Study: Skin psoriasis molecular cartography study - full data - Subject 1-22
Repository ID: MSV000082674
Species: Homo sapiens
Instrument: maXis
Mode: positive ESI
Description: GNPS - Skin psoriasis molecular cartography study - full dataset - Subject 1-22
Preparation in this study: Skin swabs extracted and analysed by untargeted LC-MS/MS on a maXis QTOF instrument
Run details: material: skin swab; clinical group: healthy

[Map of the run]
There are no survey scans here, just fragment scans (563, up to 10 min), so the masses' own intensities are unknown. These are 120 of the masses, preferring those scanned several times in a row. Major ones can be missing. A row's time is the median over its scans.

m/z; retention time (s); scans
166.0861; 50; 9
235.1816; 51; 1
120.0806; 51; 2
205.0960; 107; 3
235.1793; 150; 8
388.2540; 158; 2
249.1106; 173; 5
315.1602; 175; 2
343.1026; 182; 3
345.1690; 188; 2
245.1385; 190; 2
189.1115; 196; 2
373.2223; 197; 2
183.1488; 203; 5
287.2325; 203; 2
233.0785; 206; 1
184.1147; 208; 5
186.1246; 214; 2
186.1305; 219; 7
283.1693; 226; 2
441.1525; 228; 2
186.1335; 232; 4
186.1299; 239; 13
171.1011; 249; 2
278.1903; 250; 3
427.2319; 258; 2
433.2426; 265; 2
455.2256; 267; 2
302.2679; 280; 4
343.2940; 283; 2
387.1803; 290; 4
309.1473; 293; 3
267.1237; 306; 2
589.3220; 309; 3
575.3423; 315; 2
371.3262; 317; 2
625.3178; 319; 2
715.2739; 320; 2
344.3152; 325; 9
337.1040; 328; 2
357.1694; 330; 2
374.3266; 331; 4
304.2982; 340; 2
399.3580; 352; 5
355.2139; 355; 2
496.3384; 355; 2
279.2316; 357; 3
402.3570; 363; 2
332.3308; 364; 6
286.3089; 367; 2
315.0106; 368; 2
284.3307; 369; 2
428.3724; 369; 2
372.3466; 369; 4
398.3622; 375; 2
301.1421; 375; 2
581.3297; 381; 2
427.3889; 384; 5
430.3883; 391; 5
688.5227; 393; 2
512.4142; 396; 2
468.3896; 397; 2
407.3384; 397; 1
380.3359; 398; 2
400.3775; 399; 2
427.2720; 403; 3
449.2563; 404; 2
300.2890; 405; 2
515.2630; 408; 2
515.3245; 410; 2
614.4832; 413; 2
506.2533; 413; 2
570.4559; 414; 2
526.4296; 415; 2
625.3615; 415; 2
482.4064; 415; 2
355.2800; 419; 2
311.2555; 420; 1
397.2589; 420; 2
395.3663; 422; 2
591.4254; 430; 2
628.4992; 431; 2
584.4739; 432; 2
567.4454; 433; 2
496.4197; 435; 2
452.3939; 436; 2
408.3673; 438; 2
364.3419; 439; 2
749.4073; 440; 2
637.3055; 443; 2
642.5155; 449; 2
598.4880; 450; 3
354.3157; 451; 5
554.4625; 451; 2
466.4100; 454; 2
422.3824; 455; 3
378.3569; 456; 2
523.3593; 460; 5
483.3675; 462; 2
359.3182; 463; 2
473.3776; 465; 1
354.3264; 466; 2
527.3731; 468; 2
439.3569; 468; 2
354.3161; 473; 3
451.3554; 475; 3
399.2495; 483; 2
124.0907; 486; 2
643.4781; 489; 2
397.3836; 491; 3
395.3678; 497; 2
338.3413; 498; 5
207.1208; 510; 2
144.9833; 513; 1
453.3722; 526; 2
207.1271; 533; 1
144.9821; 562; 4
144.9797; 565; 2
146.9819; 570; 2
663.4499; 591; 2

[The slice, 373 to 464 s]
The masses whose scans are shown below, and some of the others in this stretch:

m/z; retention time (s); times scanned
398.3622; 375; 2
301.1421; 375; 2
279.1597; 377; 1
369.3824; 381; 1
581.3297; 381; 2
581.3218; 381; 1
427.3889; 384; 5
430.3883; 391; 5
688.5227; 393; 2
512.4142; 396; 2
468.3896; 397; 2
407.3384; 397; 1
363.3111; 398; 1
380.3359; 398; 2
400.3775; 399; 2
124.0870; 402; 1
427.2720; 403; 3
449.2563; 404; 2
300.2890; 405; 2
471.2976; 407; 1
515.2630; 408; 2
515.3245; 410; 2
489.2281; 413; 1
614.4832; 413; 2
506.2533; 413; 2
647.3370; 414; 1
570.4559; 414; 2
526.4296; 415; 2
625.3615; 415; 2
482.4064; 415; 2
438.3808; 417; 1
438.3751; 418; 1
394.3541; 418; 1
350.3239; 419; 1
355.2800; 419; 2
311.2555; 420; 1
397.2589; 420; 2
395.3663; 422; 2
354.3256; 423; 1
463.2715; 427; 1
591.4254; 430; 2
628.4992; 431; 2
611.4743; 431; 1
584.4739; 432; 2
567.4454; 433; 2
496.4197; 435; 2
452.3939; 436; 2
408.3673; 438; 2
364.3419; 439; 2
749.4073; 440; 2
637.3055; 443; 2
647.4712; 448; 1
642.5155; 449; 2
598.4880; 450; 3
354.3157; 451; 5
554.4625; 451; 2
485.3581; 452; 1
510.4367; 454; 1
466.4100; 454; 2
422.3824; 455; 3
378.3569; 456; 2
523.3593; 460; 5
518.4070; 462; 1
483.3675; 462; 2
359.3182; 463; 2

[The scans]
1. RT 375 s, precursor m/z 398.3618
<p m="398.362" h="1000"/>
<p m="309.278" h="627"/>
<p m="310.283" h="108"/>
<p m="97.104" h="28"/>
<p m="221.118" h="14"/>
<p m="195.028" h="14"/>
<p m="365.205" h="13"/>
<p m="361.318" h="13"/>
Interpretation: Composition C24H48NO3+; not identified further. A better scan would help confirm this.
Peak formulas, by exact mass:
- m/z 309.278 C20H37O2+ loss of C4H11NO
- m/z 398.362 precursor

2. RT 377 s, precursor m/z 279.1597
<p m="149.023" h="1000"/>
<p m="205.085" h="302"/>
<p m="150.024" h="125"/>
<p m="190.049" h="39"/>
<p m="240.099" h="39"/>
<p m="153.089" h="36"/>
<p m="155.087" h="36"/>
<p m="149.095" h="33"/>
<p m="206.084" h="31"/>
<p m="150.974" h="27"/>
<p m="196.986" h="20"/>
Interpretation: Ion C16H23O4+, likely [M+H]+ of C16H22O4; structure open. Likely class: Benzene and substituted derivatives.
Peak formulas, by exact mass:
- m/z 149.023 C8H5O3+
- m/z 205.085 C12H13O3+ loss of C4H10O

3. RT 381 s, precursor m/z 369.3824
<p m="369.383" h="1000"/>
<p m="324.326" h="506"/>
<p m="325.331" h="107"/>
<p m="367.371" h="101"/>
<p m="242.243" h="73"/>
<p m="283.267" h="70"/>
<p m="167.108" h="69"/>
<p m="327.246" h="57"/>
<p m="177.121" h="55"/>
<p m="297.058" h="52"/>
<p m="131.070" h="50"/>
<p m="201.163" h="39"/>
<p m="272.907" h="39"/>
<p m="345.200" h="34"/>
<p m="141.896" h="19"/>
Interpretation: Best ion formula, uncertain: C23H49N2O+.

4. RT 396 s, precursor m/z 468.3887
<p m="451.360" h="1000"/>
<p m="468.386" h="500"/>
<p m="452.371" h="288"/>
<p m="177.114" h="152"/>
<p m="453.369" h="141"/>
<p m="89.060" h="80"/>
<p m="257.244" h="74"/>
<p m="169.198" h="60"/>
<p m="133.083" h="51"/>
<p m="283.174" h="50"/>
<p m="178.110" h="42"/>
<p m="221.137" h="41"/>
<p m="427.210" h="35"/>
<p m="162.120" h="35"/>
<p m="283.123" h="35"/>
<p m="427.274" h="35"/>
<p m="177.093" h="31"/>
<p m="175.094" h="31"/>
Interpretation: Composition C24H54NO7+; not identified further. Another ion of the same compound would help confirm this.
Peak formulas, by exact mass:
- m/z 283.174 C12H27O7+
- m/z 451.360 C24H51O7+ loss of NH3
- m/z 468.386 precursor

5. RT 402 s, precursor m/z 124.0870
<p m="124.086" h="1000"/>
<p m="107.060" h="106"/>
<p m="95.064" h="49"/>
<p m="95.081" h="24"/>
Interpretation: Ion C6H10N3+, likely [M+H]+ of C6H9N3; structure open.
Peak formulas, by exact mass:
- m/z 107.060 C6H7N2+ loss of NH3
- m/z 124.086 precursor

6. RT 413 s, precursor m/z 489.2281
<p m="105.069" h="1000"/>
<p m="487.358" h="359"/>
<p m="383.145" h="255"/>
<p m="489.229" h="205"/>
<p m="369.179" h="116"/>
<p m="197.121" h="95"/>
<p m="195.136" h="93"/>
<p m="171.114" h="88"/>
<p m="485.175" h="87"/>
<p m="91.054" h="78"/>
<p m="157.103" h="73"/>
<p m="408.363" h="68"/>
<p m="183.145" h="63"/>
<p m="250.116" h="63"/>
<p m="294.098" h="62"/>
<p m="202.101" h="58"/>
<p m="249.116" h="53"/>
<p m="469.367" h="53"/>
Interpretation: Best ion formula, uncertain: C30H33O6+. Another ion of the same compound would help confirm this.
Peak formulas, by exact mass:
- m/z 91.054 C7H7+
- m/z 105.069 C8H9+
- m/z 489.229 precursor

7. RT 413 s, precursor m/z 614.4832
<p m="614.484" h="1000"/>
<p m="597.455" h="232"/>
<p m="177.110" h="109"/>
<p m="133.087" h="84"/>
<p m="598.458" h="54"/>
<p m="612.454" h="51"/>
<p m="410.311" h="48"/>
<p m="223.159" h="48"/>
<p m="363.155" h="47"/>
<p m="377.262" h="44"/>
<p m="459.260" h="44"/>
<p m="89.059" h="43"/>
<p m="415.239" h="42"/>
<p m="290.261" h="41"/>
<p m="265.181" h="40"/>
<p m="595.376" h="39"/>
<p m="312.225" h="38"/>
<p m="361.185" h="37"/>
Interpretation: Best ion formula, uncertain: C31H68NO10+. A better scan would help confirm this.

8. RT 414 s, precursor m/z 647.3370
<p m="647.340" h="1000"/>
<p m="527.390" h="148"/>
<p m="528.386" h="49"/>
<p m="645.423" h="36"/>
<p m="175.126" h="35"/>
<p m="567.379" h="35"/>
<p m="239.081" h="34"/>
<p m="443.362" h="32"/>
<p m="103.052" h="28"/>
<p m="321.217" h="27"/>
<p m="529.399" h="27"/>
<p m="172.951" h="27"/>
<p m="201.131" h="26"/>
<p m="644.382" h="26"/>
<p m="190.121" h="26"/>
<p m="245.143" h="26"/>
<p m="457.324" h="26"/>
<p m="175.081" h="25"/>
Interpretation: Losses from the precursor: SO3 to 567.379.

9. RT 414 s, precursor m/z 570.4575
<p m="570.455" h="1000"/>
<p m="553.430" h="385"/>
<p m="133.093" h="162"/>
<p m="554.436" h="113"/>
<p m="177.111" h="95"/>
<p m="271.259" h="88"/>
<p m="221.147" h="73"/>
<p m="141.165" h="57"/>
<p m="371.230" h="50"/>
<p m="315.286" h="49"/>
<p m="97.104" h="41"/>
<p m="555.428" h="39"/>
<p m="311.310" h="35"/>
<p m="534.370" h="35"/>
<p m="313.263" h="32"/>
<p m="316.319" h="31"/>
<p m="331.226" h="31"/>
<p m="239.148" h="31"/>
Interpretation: Composition C29H64NO9+; not identified further. A better scan would help confirm this.

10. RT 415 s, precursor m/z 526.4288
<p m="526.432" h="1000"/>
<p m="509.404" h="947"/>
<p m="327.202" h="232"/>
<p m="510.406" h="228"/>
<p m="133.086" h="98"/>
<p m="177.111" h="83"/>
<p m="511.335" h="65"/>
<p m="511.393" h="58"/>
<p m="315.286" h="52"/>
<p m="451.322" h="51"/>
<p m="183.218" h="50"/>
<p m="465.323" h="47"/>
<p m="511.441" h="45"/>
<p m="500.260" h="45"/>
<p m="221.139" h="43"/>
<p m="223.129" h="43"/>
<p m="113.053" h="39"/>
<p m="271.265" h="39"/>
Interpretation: Ion C27H60NO8+, likely [M+NH4]+ of C27H56O8; structure open. A better scan would help confirm this.
Structure candidates for C27H56O8 [M+NH4]+, most likely first:
- CCCCCCCCCCCCCOCCOCCOCCOCCOCCOCCOCCO (0.18)
- CC(C)CCCCCCCCCCOCCOCCOCCOCCOCCOCCOCCO (0.13)
- not listed (0.69)
Peak formulas, by exact mass:
- m/z 271.265 C17H35O2+
- m/z 327.202 C14H31O8+
- m/z 509.404 C27H57O8+ loss of NH3
- m/z 526.432 precursor

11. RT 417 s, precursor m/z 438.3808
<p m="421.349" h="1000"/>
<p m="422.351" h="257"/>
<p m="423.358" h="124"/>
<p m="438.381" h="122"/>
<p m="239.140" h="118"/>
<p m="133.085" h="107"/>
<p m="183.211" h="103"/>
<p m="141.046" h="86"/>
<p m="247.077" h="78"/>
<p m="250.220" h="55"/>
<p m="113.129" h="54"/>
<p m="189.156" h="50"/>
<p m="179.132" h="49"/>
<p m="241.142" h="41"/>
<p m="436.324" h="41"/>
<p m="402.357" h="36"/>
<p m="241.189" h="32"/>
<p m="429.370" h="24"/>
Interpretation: Ion C23H52NO6+, likely [M+NH4]+ of C23H48O6; structure open. A better scan would help confirm this.
Structure candidates for C23H48O6 [M+NH4]+, most likely first:
- 2-[2-[2-[2-(2-tridecoxyethoxy)ethoxy]ethoxy]ethoxy]ethanol, CCCCCCCCCCCCCOCCOCCOCCOCCOCCO (0.10)
- CC(C)CCCCCCCCCCOCCOCCOCCOCCOCCO (0.03)
- not listed (0.87)
Peak formulas, by exact mass:
- m/z 183.211 C13H27+
- m/z 421.349 C23H49O6+ loss of NH3
- m/z 438.381 precursor

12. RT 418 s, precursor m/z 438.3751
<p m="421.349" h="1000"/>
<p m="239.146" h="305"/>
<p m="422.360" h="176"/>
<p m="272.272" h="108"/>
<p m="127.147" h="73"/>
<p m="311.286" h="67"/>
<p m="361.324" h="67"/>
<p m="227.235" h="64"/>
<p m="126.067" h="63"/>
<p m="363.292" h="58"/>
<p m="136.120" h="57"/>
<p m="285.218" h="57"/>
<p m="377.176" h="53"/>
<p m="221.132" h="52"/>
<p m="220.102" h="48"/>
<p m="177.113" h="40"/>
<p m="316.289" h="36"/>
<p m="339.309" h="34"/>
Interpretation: Ion C23H52NO6+, likely [M+NH4]+ of C23H48O6; structure open. A better scan would help confirm this.
Structure candidates for C23H48O6 [M+NH4]+, most likely first:
- 2-[2-[2-[2-(2-tridecoxyethoxy)ethoxy]ethoxy]ethoxy]ethanol, CCCCCCCCCCCCCOCCOCCOCCOCCOCCO (0.10)
- CC(C)CCCCCCCCCCOCCOCCOCCOCCOCCO (0.03)
- not listed (0.87)
Peak formulas, by exact mass:
- m/z 127.147 C9H19+
- m/z 421.349 C23H49O6+ loss of NH3

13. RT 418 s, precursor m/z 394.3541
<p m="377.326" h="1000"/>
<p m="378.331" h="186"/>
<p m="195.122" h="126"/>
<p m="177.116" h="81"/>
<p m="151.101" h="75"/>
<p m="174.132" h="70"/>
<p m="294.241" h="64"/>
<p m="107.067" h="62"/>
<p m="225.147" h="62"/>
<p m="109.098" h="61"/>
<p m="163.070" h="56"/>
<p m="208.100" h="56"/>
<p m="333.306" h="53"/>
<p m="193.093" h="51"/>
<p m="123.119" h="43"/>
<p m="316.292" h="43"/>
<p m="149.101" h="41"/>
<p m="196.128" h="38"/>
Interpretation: Ion C21H48NO5+, likely [M+NH4]+ of C21H44O5; structure open. Likely class: Organooxygen compounds. A better scan would help confirm this.
Structure candidates for C21H44O5 [M+NH4]+, most likely first:
- 2-[2-[2-(2-tridecoxyethoxy)ethoxy]ethoxy]ethanol, CCCCCCCCCCCCCOCCOCCOCCOCCO (0.21)
- 2-[2-[2-[2-(11-methyldodecoxy)ethoxy]ethoxy]ethoxy]ethanol, CC(C)CCCCCCCCCCOCCOCCOCCOCCO (0.09)
- CCCCCCCCCC(C)CCOCCOCCOCCOCCO (in silico) (0.03)
- not listed (0.67)
Peak formulas, by exact mass:
- m/z 195.122 C8H19O5+
- m/z 377.326 C21H45O5+ loss of NH3

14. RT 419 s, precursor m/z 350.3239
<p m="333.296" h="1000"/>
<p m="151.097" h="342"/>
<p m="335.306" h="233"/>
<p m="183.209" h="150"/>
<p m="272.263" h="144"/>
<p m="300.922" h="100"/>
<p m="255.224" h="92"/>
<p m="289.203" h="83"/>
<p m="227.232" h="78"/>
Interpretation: Best ion formula, uncertain: C19H44NO4+. A better scan would help confirm this.

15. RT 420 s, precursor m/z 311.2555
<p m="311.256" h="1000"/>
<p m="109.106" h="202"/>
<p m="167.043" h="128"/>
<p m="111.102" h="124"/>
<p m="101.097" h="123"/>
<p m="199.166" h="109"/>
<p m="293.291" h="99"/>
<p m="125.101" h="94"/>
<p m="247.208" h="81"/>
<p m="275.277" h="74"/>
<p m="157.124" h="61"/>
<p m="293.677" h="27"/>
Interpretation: Best ion formula, uncertain: C19H35O3+. A better scan would help confirm this.

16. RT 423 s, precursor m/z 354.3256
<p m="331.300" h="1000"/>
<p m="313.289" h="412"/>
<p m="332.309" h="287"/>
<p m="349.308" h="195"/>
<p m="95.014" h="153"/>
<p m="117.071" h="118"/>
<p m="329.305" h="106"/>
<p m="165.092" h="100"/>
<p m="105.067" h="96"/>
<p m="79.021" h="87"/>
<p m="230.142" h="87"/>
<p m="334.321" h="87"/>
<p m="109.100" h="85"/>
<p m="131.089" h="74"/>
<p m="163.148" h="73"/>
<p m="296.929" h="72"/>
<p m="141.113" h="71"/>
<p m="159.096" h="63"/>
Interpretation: Small ions: 117.071 C9H9+.

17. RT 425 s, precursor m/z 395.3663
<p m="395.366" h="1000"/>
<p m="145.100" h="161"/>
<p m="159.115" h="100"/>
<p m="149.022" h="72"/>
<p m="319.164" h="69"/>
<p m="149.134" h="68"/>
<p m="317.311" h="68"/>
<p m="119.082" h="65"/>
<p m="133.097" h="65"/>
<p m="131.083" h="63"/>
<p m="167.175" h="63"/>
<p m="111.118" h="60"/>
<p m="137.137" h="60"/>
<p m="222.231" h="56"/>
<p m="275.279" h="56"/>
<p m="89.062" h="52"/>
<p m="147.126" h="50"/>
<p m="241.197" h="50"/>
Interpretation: Best ion formula, uncertain: C29H47+. A better scan would help confirm this.

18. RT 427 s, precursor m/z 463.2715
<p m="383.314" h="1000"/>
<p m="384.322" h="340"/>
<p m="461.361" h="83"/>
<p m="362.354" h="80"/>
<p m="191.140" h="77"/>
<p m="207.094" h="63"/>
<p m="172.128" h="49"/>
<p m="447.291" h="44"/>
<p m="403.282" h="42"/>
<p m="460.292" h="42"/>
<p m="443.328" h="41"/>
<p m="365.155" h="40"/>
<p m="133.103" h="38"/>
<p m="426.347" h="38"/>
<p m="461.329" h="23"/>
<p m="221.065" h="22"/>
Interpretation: Tentatively 2-[2-(2-pentadecoxyethoxy)ethoxy]ethyl hydrogen sulfate, CCCCCCCCCCCCCCCOCCOCCOCCOS(=O)(=O)O or a related isomer (C21H44O7S, [M+Na]+).
Peak formulas, by exact mass:
- m/z 383.314 C21H44NaO4+ loss of SO3

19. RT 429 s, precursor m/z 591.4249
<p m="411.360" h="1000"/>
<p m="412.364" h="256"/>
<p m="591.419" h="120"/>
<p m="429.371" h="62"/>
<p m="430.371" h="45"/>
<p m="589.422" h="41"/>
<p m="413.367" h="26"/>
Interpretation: Ion C35H59O7+, likely [M+H]+ of C35H58O7; structure open.
Structure candidates for C35H58O7 [M+H]+, most likely first:
- CCC(CCC(C)C1CCC2C3C(=O)C=C4CC(OC5OC(CO)C(O)C(O)C5O)CCC4(C)C3CCC12C)C(C)C (0.47)
- not listed (0.53)
Peak formulas, by exact mass:
- m/z 411.360 C29H47O+
- m/z 429.371 C29H49O2+
- m/z 591.419 precursor

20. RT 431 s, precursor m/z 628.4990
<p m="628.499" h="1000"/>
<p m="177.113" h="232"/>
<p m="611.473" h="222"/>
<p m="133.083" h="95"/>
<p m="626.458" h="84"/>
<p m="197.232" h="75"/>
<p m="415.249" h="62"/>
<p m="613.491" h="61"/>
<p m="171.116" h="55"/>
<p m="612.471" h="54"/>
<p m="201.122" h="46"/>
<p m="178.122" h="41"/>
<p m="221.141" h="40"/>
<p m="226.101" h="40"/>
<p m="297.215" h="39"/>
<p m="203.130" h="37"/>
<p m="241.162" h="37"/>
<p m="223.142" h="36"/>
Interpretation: Best ion formula, uncertain: C32H70NO10+.

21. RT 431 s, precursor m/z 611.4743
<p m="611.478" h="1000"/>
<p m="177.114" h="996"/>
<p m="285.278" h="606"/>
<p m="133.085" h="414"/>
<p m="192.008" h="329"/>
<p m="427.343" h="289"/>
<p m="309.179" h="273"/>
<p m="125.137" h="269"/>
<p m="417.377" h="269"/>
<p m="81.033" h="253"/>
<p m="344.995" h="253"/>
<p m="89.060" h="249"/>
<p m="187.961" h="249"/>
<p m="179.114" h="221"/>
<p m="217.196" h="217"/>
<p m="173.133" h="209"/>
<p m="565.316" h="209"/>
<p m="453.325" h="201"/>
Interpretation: Small ions: 173.133 C13H17+, 89.060 C4H9O2+.

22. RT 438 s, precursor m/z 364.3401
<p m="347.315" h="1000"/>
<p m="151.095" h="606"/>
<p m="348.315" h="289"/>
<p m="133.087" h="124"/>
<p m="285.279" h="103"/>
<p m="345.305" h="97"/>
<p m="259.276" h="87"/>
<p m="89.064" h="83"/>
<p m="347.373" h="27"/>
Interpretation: Ion C20H46NO4+, likely [M+NH4]+ of C20H42O4; structure open. Likely class: Organooxygen compounds.
Structure candidates for C20H42O4 [M+NH4]+, most likely first:
- 2-[2-(2-tetradecoxyethoxy)ethoxy]ethanol, CCCCCCCCCCCCCCOCCOCCOCCO (0.47)
- not listed (0.53)
Peak formulas, by exact mass:
- m/z 151.095 C6H15O4+
- m/z 285.279 C18H37O2+
- m/z 347.315 C20H43O4+ loss of NH3

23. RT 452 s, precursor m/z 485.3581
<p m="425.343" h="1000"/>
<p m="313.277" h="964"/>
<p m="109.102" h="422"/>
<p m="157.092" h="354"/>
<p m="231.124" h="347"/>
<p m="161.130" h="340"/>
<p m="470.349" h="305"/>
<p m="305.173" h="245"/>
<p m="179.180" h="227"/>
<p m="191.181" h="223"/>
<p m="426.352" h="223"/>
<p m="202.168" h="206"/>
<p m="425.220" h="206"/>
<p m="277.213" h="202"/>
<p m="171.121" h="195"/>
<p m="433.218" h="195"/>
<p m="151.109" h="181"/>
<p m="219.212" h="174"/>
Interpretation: Composition C31H49O4+; not identified further. A better scan would help confirm this. Much of the strong signal is not assigned to this ion.

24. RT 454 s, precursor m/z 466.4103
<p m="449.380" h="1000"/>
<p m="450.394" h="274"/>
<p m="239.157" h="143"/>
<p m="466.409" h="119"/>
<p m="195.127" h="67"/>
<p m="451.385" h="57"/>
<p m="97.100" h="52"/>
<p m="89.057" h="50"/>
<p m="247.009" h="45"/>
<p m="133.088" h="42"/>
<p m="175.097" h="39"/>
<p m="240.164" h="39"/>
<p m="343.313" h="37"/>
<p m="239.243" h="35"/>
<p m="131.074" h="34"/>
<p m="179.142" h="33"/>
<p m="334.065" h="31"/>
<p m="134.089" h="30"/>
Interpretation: Best ion formula, uncertain: C25H56NO6+. Another ion of the same compound would help confirm this.
Peak formulas, by exact mass:
- m/z 97.100 C7H13+
- m/z 449.380 C25H53O6+ loss of NH3
- m/z 466.409 precursor

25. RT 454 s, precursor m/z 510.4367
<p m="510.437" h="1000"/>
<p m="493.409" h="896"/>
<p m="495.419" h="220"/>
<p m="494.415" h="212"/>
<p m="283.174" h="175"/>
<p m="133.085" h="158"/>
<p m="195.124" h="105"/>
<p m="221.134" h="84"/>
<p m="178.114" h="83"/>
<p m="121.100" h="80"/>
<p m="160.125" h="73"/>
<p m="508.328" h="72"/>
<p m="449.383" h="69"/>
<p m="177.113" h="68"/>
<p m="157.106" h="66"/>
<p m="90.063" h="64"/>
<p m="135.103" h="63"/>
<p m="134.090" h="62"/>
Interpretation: Best ion formula, uncertain: C27H60NO7+. Another ion of the same compound would help confirm this.
Peak formulas, by exact mass:
- m/z 135.103 C6H15O3+
- m/z 195.124 C8H19O5+
- m/z 283.174 C12H27O7+
- m/z 449.383 C25H53O6+ loss of C2H7NO
- m/z 493.409 C27H57O7+ loss of NH3
- m/z 510.437 precursor

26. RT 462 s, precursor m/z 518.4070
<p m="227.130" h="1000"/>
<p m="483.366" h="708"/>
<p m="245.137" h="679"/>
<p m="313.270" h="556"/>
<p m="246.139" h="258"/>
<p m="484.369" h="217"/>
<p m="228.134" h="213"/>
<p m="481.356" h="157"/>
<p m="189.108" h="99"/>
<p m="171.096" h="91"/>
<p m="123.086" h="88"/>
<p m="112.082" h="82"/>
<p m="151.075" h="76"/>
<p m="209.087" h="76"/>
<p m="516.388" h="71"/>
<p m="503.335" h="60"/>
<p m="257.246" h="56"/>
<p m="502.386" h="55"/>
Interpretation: Composition C28H56NO7+; not identified further.
Peak formulas, by exact mass:
- m/z 151.075 C9H11O2+
- m/z 227.130 C15H17NO+•
- m/z 245.137 C12H21O5+
- m/z 257.246 C16H33O2+
- m/z 483.366 C28H51O6+ loss of H2O + NH3

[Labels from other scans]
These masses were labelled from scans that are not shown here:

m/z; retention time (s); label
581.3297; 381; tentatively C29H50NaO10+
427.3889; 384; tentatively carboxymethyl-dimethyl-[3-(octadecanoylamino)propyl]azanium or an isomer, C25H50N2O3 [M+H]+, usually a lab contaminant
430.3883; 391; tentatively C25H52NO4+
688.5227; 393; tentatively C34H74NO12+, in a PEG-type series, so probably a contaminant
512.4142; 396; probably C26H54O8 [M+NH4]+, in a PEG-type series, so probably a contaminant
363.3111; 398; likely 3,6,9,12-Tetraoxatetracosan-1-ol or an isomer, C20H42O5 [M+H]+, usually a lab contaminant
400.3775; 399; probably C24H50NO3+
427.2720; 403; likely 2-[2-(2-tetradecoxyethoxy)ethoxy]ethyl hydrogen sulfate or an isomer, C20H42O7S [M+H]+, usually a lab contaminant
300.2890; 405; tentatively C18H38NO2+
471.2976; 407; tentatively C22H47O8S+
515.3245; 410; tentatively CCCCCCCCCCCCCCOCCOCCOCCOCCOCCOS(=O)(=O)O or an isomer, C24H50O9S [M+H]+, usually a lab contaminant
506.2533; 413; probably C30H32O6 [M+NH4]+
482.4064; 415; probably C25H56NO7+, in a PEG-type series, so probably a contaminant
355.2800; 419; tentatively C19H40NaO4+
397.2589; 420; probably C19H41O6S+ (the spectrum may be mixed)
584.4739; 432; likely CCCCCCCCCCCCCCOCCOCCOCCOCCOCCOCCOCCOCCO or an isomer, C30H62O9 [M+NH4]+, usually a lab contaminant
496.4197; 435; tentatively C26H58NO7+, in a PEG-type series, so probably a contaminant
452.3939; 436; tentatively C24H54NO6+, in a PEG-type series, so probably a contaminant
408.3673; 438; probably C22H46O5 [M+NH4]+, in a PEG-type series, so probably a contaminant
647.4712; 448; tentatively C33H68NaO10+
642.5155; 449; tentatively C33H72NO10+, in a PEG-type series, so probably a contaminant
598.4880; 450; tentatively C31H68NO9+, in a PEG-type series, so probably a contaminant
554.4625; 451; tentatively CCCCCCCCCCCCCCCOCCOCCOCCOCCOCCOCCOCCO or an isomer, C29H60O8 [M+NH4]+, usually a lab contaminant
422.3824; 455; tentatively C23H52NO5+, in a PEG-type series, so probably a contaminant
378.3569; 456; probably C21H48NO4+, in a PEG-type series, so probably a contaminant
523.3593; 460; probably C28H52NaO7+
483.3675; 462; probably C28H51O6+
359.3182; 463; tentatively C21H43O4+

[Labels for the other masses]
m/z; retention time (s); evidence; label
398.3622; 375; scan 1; probably C24H48NO3+
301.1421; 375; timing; probably [M+Na]+ of the molecule that gives 279.1597 (C16H22O4)
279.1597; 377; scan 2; probably C16H22O4 [M+H]+
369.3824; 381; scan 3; tentatively C23H49N2O+
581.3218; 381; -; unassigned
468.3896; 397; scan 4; probably C24H54NO7+, in a PEG-type series, so probably a contaminant
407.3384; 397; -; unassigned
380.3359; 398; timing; probably [M+NH4]+ of the molecule that gives 363.3111 (likely 3,6,9,12-Tetraoxatetracosan-1-ol or an isomer), usually a lab contaminant
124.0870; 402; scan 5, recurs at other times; probably C6H9N3 [M+H]+ (perhaps background, or a peak's tail)
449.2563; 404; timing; probably [M+Na]+ of the molecule that gives 427.2720 (C20H42O7S), usually a lab contaminant
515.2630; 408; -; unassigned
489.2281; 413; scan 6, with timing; probably [M+H]+ of the molecule that gives 506.2533 (C30H32O6)
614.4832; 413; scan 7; tentatively C31H68NO10+, in a PEG-type series, so probably a contaminant
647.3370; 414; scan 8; unassigned
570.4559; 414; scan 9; probably C29H64NO9+, in a PEG-type series, so probably a contaminant
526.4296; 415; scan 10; probably C27H56O8 [M+NH4]+, in a PEG-type series, so probably a contaminant
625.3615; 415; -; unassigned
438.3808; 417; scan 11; probably C23H48O6 [M+NH4]+, in a PEG-type series, so probably a contaminant
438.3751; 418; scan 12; probably C23H48O6 [M+NH4]+
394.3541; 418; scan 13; probably C21H44O5 [M+NH4]+, in a PEG-type series, so probably a contaminant
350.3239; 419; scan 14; tentatively C19H44NO4+
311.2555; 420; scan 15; tentatively C19H35O3+
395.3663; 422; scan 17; tentatively C29H47+
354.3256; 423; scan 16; unassigned
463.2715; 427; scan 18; tentatively 2-[2-(2-pentadecoxyethoxy)ethoxy]ethyl hydrogen sulfate or an isomer, C21H44O7S [M+Na]+, usually a lab contaminant
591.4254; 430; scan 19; probably C35H58O7 [M+H]+
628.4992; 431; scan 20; tentatively C32H70NO10+, in a PEG-type series, so probably a contaminant
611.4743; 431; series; likely an ethoxylated polymer, one of a series with steps of C2H4O
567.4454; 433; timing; probably [M+H]+ of the molecule that gives 584.4739 (likely CCCCCCCCCCCCCCOCCOCCOCCOCCOCCOCCOCCOCCO or an isomer), usually a lab contaminant
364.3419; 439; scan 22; probably C20H42O4 [M+NH4]+, in a PEG-type series, so probably a contaminant
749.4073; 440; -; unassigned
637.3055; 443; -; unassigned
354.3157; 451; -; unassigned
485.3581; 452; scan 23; probably C31H49O4+ (the spectrum may be mixed)
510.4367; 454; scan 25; tentatively C27H60NO7+, in a PEG-type series, so probably a contaminant
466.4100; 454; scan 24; tentatively C25H56NO6+, in a PEG-type series, so probably a contaminant
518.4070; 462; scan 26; C28H56NO7+

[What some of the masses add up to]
- At 377 s, 2 masses probably come from one molecule, C16H22O4: 279.1597 [M+H]+ and 301.1421 [M+Na]+.
- At 398 s, 2 masses probably come from one molecule, likely 3,6,9,12-Tetraoxatetracosan-1-ol or an isomer (C20H42O5), usually a lab contaminant: 363.3111 [M+H]+ and 380.3359 [M+NH4]+.
- At 403 s, 2 masses probably come from one molecule, likely 2-[2-(2-tetradecoxyethoxy)ethoxy]ethyl hydrogen sulfate or an isomer (C20H42O7S), usually a lab contaminant: 427.2720 [M+H]+ and 449.2563 [M+Na]+.
- At 413 s, 2 masses probably come from one molecule, C30H32O6: 506.2533 [M+NH4]+ and 489.2281 [M+H]+.
- At 432 s, 2 masses probably come from one molecule, likely CCCCCCCCCCCCCCOCCOCCOCCOCCOCCOCCOCCOCCO or an isomer (C30H62O9), usually a lab contaminant: 584.4739 [M+NH4]+ and 567.4454 [M+H]+.